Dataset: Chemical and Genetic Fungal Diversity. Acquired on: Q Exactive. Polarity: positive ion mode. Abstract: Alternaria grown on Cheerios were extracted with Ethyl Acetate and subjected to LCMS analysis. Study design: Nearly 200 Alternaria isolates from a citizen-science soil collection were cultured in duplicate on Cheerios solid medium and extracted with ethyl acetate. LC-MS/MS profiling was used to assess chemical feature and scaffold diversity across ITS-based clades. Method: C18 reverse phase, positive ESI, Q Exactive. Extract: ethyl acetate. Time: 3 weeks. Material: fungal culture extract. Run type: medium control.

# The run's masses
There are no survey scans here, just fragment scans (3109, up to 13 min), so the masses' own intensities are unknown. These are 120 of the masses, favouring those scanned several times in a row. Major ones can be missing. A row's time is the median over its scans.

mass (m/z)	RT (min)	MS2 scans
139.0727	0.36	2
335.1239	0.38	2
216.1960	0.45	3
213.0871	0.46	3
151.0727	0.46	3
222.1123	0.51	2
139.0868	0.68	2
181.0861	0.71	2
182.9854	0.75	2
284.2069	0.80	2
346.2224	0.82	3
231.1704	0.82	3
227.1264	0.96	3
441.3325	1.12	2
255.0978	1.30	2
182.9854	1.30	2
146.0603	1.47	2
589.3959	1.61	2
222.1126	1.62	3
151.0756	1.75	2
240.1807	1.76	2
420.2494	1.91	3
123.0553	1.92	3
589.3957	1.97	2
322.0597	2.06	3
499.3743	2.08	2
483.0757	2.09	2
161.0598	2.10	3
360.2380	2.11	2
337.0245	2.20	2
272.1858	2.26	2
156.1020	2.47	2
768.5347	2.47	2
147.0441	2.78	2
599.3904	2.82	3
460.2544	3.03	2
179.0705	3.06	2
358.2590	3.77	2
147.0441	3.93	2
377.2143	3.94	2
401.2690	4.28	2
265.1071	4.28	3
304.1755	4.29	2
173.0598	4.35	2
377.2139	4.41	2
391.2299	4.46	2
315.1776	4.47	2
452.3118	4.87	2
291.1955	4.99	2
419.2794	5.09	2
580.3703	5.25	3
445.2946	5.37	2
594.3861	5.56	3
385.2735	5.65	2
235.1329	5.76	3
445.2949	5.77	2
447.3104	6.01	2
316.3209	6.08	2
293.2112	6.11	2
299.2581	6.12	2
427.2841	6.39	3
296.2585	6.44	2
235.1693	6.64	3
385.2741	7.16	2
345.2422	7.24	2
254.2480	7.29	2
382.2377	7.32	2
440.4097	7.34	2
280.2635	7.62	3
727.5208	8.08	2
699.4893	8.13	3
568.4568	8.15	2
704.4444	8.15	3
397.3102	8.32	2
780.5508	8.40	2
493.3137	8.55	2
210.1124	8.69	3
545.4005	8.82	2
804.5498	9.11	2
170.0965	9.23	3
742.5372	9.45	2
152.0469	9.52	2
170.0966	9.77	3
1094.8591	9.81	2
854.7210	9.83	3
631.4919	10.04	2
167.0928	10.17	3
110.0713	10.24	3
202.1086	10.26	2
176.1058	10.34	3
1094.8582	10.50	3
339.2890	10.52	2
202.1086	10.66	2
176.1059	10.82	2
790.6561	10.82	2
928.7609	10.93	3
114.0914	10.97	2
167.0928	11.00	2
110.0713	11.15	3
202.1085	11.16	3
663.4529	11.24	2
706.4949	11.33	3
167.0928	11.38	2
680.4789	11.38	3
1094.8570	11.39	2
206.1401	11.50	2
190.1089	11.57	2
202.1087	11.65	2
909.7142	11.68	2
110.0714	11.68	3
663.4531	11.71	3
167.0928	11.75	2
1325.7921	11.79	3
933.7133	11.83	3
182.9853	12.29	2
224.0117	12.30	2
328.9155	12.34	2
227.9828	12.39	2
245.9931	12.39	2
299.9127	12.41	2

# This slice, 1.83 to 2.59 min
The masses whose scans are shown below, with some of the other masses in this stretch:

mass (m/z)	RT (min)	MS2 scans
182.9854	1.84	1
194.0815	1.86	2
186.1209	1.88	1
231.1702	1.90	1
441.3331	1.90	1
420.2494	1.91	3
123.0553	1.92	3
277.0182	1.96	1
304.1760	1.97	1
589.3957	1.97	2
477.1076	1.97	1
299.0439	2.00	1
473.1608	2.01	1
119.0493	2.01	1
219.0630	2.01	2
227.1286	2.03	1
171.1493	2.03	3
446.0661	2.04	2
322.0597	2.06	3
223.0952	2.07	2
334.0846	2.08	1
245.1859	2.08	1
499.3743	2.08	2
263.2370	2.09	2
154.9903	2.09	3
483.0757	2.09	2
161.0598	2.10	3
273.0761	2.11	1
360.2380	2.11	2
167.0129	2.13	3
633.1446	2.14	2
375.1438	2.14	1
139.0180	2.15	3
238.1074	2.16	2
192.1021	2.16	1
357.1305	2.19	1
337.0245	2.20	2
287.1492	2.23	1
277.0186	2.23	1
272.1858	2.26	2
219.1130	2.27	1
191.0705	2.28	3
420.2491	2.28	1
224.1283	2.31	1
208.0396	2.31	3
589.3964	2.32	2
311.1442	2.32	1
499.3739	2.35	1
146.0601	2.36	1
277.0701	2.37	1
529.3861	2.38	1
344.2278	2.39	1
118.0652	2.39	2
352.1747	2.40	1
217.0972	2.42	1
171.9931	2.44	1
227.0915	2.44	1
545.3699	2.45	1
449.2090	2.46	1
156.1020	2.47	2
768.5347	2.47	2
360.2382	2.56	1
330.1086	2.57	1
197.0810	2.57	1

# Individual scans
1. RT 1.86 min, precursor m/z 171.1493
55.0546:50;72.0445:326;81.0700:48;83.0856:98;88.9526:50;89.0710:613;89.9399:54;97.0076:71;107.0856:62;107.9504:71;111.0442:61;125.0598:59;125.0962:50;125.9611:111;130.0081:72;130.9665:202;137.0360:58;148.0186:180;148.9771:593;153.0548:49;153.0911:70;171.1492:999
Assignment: [M+H]+ of C9H18N2O; best candidate, uncertain: 3-Cyclohexyl-1,1-dimethylurea, CN(C)C(=O)NC1CCCCC1.

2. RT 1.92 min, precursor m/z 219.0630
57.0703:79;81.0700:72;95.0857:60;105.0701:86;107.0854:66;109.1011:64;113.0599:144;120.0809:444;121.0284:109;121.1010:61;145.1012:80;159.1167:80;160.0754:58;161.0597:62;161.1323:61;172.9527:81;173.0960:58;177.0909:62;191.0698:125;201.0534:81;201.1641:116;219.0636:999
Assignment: Neutral losses: H2O to 201.0534. Fragments with one fitting formula: 113.0599 C6H9O2+, 107.0854 C8H11+, 105.0701 C8H9+, 95.0857 C7H11+, 81.0700 C6H9+, 57.0703 C4H9+.

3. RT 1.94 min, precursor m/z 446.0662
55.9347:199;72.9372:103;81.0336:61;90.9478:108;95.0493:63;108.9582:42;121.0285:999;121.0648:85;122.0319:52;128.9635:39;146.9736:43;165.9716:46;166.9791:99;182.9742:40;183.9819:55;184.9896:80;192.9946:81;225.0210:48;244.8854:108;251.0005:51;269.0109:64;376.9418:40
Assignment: Fragments with one fitting formula: 121.0648 C8H9O+, 95.0493 C6H7O+, 81.0336 C5H5O+.

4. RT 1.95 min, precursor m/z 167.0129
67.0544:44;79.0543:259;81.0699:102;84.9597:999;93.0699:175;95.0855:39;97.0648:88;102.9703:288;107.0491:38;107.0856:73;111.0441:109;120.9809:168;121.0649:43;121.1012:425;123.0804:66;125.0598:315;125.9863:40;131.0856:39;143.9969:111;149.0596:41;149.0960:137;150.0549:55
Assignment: Likely calcium adduct ion: CaC5H7N2O2+. This scan alone may not settle the call. Confidence 0.87.

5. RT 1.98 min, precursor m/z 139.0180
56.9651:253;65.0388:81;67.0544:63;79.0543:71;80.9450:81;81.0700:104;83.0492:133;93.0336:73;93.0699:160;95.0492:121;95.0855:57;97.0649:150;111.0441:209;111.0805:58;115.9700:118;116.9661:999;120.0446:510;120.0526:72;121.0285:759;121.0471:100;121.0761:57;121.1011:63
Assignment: Fragments with one fitting formula: 65.0388 C5H5+.

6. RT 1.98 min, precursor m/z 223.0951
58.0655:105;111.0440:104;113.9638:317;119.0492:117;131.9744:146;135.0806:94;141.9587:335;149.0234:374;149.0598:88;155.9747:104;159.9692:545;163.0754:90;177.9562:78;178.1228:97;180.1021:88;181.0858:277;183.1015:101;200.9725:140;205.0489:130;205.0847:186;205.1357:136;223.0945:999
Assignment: Ion formula probably C10H16NaO4+. This scan alone may not settle the call. Some main peaks are unassigned, so the spectrum may be mixed.

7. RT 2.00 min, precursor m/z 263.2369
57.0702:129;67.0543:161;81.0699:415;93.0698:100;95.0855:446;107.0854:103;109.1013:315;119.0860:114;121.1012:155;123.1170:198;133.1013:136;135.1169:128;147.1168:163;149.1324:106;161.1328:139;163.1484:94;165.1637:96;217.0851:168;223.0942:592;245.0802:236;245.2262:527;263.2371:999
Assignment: Neutral losses: H2O to 245.2262. Fragments with one fitting formula: 165.1637 C12H21+, 163.1484 C12H19+, 161.1328 C12H17+, 149.1324 C11H17+, 147.1168 C11H15+, 135.1169 C10H15+, 133.1013 C10H13+, 123.1170 C9H15+, 121.1012 C9H13+, 119.0860 C9H11+, 109.1013 C8H13+, 107.0854 C8H11+, 95.0855 C7H11+, 93.0698 C7H9+, 81.0699 C6H9+, 67.0543 C5H7+, 57.0702 C4H9+.

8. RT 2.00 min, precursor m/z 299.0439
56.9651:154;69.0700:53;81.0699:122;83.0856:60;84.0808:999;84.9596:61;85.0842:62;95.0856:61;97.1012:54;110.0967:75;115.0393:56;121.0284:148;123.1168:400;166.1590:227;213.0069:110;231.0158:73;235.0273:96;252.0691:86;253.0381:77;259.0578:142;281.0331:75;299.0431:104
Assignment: Fragments with one fitting formula: 115.0393 C5H7O3+, 97.1012 C7H13+, 95.0856 C7H11+, 84.0808 C5H10N+, 83.0856 C6H11+, 81.0699 C6H9+, 69.0700 C5H9+.

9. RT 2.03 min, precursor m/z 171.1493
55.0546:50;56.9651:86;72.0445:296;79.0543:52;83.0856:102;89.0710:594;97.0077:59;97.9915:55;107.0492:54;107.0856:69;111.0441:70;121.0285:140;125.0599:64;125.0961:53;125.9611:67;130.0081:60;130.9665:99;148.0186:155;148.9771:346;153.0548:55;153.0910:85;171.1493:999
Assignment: Tentatively 3-Cyclohexyl-1,1-dimethylurea, CN(C)C(=O)NC1CCCCC1 or a related isomer (C9H18N2O, [M+H]+).

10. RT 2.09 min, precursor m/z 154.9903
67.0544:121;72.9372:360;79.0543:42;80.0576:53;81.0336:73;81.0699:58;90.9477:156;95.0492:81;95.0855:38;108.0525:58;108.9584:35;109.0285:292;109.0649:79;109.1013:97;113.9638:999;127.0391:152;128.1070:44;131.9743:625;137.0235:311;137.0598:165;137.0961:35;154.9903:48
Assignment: Likely iron adduct ion: FeC4H7N2O+. Confidence 0.93.

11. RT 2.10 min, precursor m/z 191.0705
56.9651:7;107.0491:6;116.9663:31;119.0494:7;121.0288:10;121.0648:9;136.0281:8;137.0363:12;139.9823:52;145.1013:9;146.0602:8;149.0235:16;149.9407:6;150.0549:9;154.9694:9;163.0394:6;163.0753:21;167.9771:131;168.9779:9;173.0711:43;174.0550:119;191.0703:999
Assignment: Ion formula probably C11H11O3+. This scan alone may not settle the call.

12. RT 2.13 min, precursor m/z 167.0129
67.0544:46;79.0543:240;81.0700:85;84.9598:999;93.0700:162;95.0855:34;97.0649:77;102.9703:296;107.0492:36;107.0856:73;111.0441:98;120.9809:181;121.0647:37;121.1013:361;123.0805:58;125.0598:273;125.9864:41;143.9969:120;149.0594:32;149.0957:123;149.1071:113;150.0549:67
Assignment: Likely calcium adduct ion: CaC5H7N2O2+. This scan alone may not settle the call. Confidence 0.87.

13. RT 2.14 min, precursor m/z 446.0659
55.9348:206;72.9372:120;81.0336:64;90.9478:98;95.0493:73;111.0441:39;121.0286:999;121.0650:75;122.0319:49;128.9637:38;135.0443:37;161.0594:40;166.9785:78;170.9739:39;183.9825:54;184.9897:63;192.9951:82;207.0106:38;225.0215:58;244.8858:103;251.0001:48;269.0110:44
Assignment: Fragments with one fitting formula: 121.0650 C8H9O+, 95.0493 C6H7O+, 81.0336 C5H5O+. Ranked ion formulas (unconfirmed): C19H16N3O8S+ 0.11.

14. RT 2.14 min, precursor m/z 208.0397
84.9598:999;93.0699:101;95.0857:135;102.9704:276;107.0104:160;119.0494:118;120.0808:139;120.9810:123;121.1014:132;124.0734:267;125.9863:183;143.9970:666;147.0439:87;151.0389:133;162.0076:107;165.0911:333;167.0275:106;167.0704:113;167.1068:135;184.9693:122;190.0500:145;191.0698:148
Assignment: Likely inorganic or metal-containing ion. This scan alone may not settle the call. Confidence 0.78.

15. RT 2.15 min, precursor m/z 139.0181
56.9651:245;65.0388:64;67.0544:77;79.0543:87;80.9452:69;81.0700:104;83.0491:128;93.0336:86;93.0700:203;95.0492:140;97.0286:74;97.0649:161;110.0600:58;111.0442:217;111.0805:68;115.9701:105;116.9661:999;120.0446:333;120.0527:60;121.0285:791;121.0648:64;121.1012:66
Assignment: Fragments with one fitting formula: 65.0388 C5H5+.

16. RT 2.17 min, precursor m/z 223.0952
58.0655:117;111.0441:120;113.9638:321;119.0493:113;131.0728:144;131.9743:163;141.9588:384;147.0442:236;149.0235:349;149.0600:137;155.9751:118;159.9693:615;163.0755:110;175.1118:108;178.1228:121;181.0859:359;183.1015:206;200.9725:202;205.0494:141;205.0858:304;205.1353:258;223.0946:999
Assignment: Neutral losses: H2O to 205.0858, C2H2O to 181.0859. Fragments with one fitting formula: 111.0441 C6H7O2+, 58.0655 C3H8N+.

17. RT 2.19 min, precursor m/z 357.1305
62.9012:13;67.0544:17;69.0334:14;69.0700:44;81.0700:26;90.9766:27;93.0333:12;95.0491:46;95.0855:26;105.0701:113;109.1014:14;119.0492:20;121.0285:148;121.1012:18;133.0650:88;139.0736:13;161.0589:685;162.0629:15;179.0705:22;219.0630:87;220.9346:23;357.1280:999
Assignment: Fragments with one fitting formula: 105.0701 C8H9+, 95.0491 C6H7O+, 69.0700 C5H9+.

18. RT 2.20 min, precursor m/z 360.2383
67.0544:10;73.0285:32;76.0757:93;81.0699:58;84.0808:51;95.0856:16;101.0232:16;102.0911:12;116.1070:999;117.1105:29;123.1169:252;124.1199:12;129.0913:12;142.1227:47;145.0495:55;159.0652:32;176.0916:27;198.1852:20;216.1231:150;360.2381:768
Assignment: Ion formula C18H34NO6+; adduct and structure open. Confidence 0.97.
Peak assignments:
76.0757 C3H10NO+
81.0699 C6H9+
84.0808 C5H10N+
116.1070 C6H14NO+
123.1169 C9H15+
142.1227 C8H16NO+
145.0495 C6H9O4+
216.1231 C10H18NO4+ (loss of C8H16O2)
360.2381 C18H34NO6+ (precursor)

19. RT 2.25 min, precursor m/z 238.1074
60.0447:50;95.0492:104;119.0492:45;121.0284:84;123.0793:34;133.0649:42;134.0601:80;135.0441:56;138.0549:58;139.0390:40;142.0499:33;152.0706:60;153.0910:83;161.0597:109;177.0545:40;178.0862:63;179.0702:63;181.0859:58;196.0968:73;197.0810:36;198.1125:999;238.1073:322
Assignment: Ion formula C12H16NO4+; adduct and structure open. Confidence 0.98.
Peak assignments:
60.0447 C2H6NO+ (loss of C10H10O3)
95.0492 C6H7O+ (loss of C6H9NO3)
119.0492 C8H7O+ (loss of C4H9NO3)
121.0284 C7H5O2+ (loss of C5H11NO2)
133.0649 C9H9O+ (loss of C3H7NO3)
134.0601 C8H8NO+ (loss of C4H8O3)
135.0441 C8H7O2+ (loss of C4H9NO2)
138.0549 C7H8NO2+ (loss of C5H8O2)
152.0706 C8H10NO2+ (loss of C4H6O2)
153.0910 C9H13O2+ (loss of C3H3NO2)
161.0597 C10H9O2+ (loss of C2H7NO2)
177.0545 C10H9O3+ (loss of C2H7NO)
178.0862 C10H12NO2+ (loss of C2H4O2)
179.0702 C10H11O3+ (loss of C2H5NO)
181.0859 C10H13O3+ (loss of C2H3NO)
196.0968 C10H14NO3+ (loss of C2H2O)
238.1073 C12H16NO4+ (precursor)

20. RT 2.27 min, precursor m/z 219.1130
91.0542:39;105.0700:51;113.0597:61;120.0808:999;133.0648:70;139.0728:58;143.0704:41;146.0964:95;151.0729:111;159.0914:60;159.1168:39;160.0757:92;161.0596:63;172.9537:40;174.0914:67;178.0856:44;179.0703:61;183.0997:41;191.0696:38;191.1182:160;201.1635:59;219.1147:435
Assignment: C12H15N2O2+; most likely C12H14N2O2 as [M+H]+. No structure assigned. Confidence 0.89.
Structure candidates for C12H14N2O2 [M+H]+, most likely first:
Cyclo(L-Phe-Ala), CC1NC(=O)C(Cc2ccccc2)NC1=O, p=0.11
other, p=0.89
Peak assignments:
105.0700 C8H9+ (loss of C4H6N2O2)
113.0597 C6H9O2+ (loss of C6H6N2)
120.0808 C8H10N+ (loss of C4H5NO2)
133.0648 C9H9O+ (loss of C3H6N2O)
146.0964 C10H12N+ (loss of C2H3NO2)
159.0914 C10H11N2+ (loss of C2H4O2)
160.0757 C10H10NO+ (loss of C2H5NO)
161.0596 C10H9O2+ (loss of C2H6N2)
174.0914 C11H12NO+ (loss of CH3NO)
178.0856 C10H12NO2+ (loss of C2H3N)
191.1182 C11H15N2O+ (loss of CO)
219.1147 C12H15N2O2+ (precursor)

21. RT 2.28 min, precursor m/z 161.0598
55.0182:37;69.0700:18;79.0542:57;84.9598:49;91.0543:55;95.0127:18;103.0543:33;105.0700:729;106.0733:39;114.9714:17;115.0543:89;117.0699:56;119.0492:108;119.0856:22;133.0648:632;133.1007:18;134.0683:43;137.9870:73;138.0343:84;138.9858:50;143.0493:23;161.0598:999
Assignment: Ion formula C10H9O2+; adduct and structure open. Confidence 1.00.
Peak assignments:
55.0182 C3H3O+ (loss of C7H6O)
79.0542 C6H7+ (loss of C4H2O2)
91.0543 C7H7+ (loss of C3H2O2)
103.0543 C8H7+ (loss of C2H2O2)
105.0700 C8H9+ (loss of C2O2)
115.0543 C9H7+ (loss of CH2O2)
117.0699 C9H9+ (loss of CO2)
119.0492 C8H7O+ (loss of C2H2O)
133.0648 C9H9O+ (loss of CO)
161.0598 C10H9O2+ (precursor)

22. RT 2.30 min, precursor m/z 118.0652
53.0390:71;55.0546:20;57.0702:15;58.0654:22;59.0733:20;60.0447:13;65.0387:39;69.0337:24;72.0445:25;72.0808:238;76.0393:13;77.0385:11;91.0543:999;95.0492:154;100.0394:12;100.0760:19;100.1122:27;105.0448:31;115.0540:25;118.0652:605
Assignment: Ion formula C8H8N+; adduct and structure open. Confidence 1.00.
Peak assignments:
53.0390 C4H5+ (loss of C4H3N)
91.0543 C7H7+ (loss of HCN)
118.0652 C8H8N+ (precursor)

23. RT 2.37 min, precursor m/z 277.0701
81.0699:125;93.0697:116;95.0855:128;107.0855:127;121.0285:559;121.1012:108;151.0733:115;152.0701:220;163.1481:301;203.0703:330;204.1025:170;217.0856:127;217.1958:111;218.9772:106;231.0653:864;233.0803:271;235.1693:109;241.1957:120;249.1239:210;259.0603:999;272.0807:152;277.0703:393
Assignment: Ion formula C14H13O6+; adduct and structure open. Confidence 1.00.
Peak assignments:
81.0699 C6H9+ (loss of C8H4O6)
93.0697 C7H9+ (loss of C7H4O6)
121.0285 C7H5O2+ (loss of C7H8O4)
203.0703 C12H11O3+ (loss of C2H2O3)
231.0653 C13H11O4+ (loss of CH2O2)
233.0803 C13H13O4+ (loss of CO2)
259.0603 C14H11O5+ (loss of H2O)
277.0703 C14H13O6+ (precursor)

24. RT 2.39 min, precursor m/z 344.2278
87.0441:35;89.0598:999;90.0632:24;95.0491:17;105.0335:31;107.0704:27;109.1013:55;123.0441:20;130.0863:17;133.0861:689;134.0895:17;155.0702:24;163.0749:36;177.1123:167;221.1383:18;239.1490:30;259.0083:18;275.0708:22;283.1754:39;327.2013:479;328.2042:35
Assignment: C14H30O8, seen as [M+NH4]+; assigned to heptaethylene glycol, OCCOCCOCCOCCOCCOCCOCCO. Confidence 0.96.
Structure candidates for C14H30O8 [M+NH4]+, most likely first:
heptaethylene glycol, OCCOCCOCCOCCOCCOCCOCCO, p=0.96
other, p=0.04
Peak assignments:
89.0598 C4H9O2+
109.1013 C8H13+
133.0861 C6H13O3+
177.1123 C8H17O4+
327.2013 C14H31O8+ (loss of NH3)

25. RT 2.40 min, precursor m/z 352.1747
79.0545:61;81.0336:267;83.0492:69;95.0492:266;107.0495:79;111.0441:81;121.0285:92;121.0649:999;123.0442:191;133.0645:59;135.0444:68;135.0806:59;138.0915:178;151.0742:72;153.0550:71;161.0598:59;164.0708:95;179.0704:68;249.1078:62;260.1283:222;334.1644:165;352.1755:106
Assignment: C18H26NO6+; most likely C18H25NO6 as [M+H]+. No structure assigned. Confidence 0.92.
Structure candidates for C18H25NO6 [M+H]+, most likely first:
CC(O)C(O)C(O)C(O)C=CC=CC(=O)NCCc1ccc(O)cc1 (in silico), p=0.21
other, p=0.79
Peak assignments:
79.0545 C6H7+
81.0336 C5H5O+
83.0492 C5H7O+
95.0492 C6H7O+
107.0495 C7H7O+
111.0441 C6H7O2+
121.0285 C7H5O2+
121.0649 C8H9O+
123.0442 C7H7O2+
133.0645 C9H9O+
135.0444 C8H7O2+
135.0806 C9H11O+
138.0915 C8H12NO+
153.0550 C8H9O3+ (loss of C10H17NO3)
161.0598 C10H9O2+ (loss of C8H17NO4)
164.0708 C9H10NO2+ (loss of C9H16O4)
179.0704 C10H11O3+ (loss of C8H15NO3)
260.1283 C15H18NO3+ (loss of C3H8O3)
334.1644 C18H24NO5+ (loss of H2O)
352.1755 C18H26NO6+ (precursor)

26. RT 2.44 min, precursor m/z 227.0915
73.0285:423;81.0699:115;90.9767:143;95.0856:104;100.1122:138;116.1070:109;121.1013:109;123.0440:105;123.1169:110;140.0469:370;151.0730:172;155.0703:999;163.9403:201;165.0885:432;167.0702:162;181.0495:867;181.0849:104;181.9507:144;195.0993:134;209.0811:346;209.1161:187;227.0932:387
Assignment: C11H15O5+; most likely C11H14O5 as [M+H]+. No structure assigned. Confidence 0.98.
Structure candidates for C11H14O5 [M+H]+, most likely first:
COc1cc(C(=O)CCO)cc(OC)c1O, p=0.09
3-hydroxy-1-(2-hydroxy-4,5-dimethoxyphenyl)propan-1-one, COc1cc(O)c(C(=O)CCO)cc1OC, p=0.04
other, p=0.87
Peak assignments:
73.0285 C3H5O2+ (loss of C8H10O3)
81.0699 C6H9+ (loss of C5H6O5)
95.0856 C7H11+ (loss of C4H4O5)
121.1013 C9H13+ (loss of C2H2O5)
123.0440 C7H7O2+ (loss of C4H8O3)
140.0469 C7H8O3+•
155.0703 C8H11O3+ (loss of C3H4O2)
167.0702 C9H11O3+ (loss of C2H4O2)
181.0495 C9H9O4+ (loss of C2H6O)
209.0811 C11H13O4+ (loss of H2O)
227.0932 C11H15O5+ (precursor)

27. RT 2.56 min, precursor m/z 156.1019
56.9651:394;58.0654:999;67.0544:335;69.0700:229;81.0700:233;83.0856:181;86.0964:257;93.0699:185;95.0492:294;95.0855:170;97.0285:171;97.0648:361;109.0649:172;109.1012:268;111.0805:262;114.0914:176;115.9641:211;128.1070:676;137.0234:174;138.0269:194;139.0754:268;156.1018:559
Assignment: Ion formula C8H14NO2+; adduct and structure open. Confidence 1.00.
Peak assignments:
67.0544 C5H7+ (loss of C3H7NO2)
69.0700 C5H9+ (loss of C3H5NO2)
81.0700 C6H9+ (loss of C2H5NO2)
83.0856 C6H11+ (loss of C2H3NO2)
93.0699 C7H9+ (loss of CH5NO2)
95.0492 C6H7O+ (loss of C2H7NO)
95.0855 C7H11+ (loss of CH3NO2)
97.0285 C5H5O2+ (loss of C3H9N)
97.0648 C6H9O+ (loss of C2H5NO)
109.0649 C7H9O+ (loss of CH5NO)
111.0805 C7H11O+ (loss of CH3NO)
139.0754 C8H11O2+ (loss of NH3)
156.1018 C8H14NO2+ (precursor)

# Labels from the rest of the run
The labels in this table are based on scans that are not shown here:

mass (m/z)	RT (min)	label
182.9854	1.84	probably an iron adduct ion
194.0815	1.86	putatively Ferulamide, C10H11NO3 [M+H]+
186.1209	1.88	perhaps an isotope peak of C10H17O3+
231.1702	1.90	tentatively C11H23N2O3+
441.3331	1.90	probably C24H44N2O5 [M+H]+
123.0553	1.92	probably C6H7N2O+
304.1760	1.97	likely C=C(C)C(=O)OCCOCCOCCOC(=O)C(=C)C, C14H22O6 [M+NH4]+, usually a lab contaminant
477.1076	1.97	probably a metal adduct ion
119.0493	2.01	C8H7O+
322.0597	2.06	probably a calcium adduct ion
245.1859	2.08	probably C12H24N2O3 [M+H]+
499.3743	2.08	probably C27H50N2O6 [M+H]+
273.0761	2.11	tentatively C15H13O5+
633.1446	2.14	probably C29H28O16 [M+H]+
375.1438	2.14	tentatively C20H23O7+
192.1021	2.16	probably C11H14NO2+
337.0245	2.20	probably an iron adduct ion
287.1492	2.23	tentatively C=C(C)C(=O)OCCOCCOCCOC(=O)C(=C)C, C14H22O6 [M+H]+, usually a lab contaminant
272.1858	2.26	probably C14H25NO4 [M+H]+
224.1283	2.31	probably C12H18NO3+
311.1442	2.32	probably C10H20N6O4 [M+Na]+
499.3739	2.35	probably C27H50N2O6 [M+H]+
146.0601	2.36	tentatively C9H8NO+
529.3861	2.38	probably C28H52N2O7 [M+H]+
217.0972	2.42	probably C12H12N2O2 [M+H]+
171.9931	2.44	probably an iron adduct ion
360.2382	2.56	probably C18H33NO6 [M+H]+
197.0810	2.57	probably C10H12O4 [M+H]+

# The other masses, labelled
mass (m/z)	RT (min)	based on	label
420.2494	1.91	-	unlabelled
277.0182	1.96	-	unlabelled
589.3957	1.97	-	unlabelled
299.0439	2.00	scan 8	unlabelled
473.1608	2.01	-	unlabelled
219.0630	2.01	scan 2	unlabelled
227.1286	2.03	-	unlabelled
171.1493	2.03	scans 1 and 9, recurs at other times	tentatively 3-Cyclohexyl-1,1-dimethylurea, C9H18N2O [M+H]+ (perhaps background, or a peak's tail)
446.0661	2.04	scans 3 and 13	unlabelled
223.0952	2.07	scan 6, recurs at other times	tentatively C10H16NaO4+ (the spectrum may be mixed) (perhaps background, or a peak's tail)
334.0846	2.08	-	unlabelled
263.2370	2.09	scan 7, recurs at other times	unlabelled (perhaps background, or a peak's tail)
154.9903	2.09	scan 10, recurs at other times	probably an iron adduct ion (perhaps background, or a peak's tail)
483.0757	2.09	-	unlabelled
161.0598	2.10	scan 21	C10H9O2+
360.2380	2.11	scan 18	C18H34NO6+
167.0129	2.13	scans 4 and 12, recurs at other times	probably a calcium adduct ion (perhaps background, or a peak's tail)
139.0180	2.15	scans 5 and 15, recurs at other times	unlabelled (perhaps background, or a peak's tail)
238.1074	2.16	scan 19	C12H16NO4+
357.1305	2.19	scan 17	unlabelled
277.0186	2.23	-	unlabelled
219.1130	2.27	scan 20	probably C12H14N2O2 [M+H]+
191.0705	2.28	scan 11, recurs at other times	tentatively C11H11O3+ (perhaps background, or a peak's tail)
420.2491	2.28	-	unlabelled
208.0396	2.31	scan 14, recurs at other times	probably an inorganic or metal-containing ion (perhaps background, or a peak's tail)
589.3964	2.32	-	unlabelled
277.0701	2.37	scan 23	C14H13O6+
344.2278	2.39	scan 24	heptaethylene glycol, C14H30O8 [M+NH4]+, usually a lab contaminant
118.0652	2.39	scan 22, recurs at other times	C8H8N+ (perhaps background, or a peak's tail)
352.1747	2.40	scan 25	probably C18H25NO6 [M+H]+
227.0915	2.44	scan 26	probably C11H14O5 [M+H]+
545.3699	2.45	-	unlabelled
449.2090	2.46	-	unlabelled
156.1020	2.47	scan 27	C8H14NO2+
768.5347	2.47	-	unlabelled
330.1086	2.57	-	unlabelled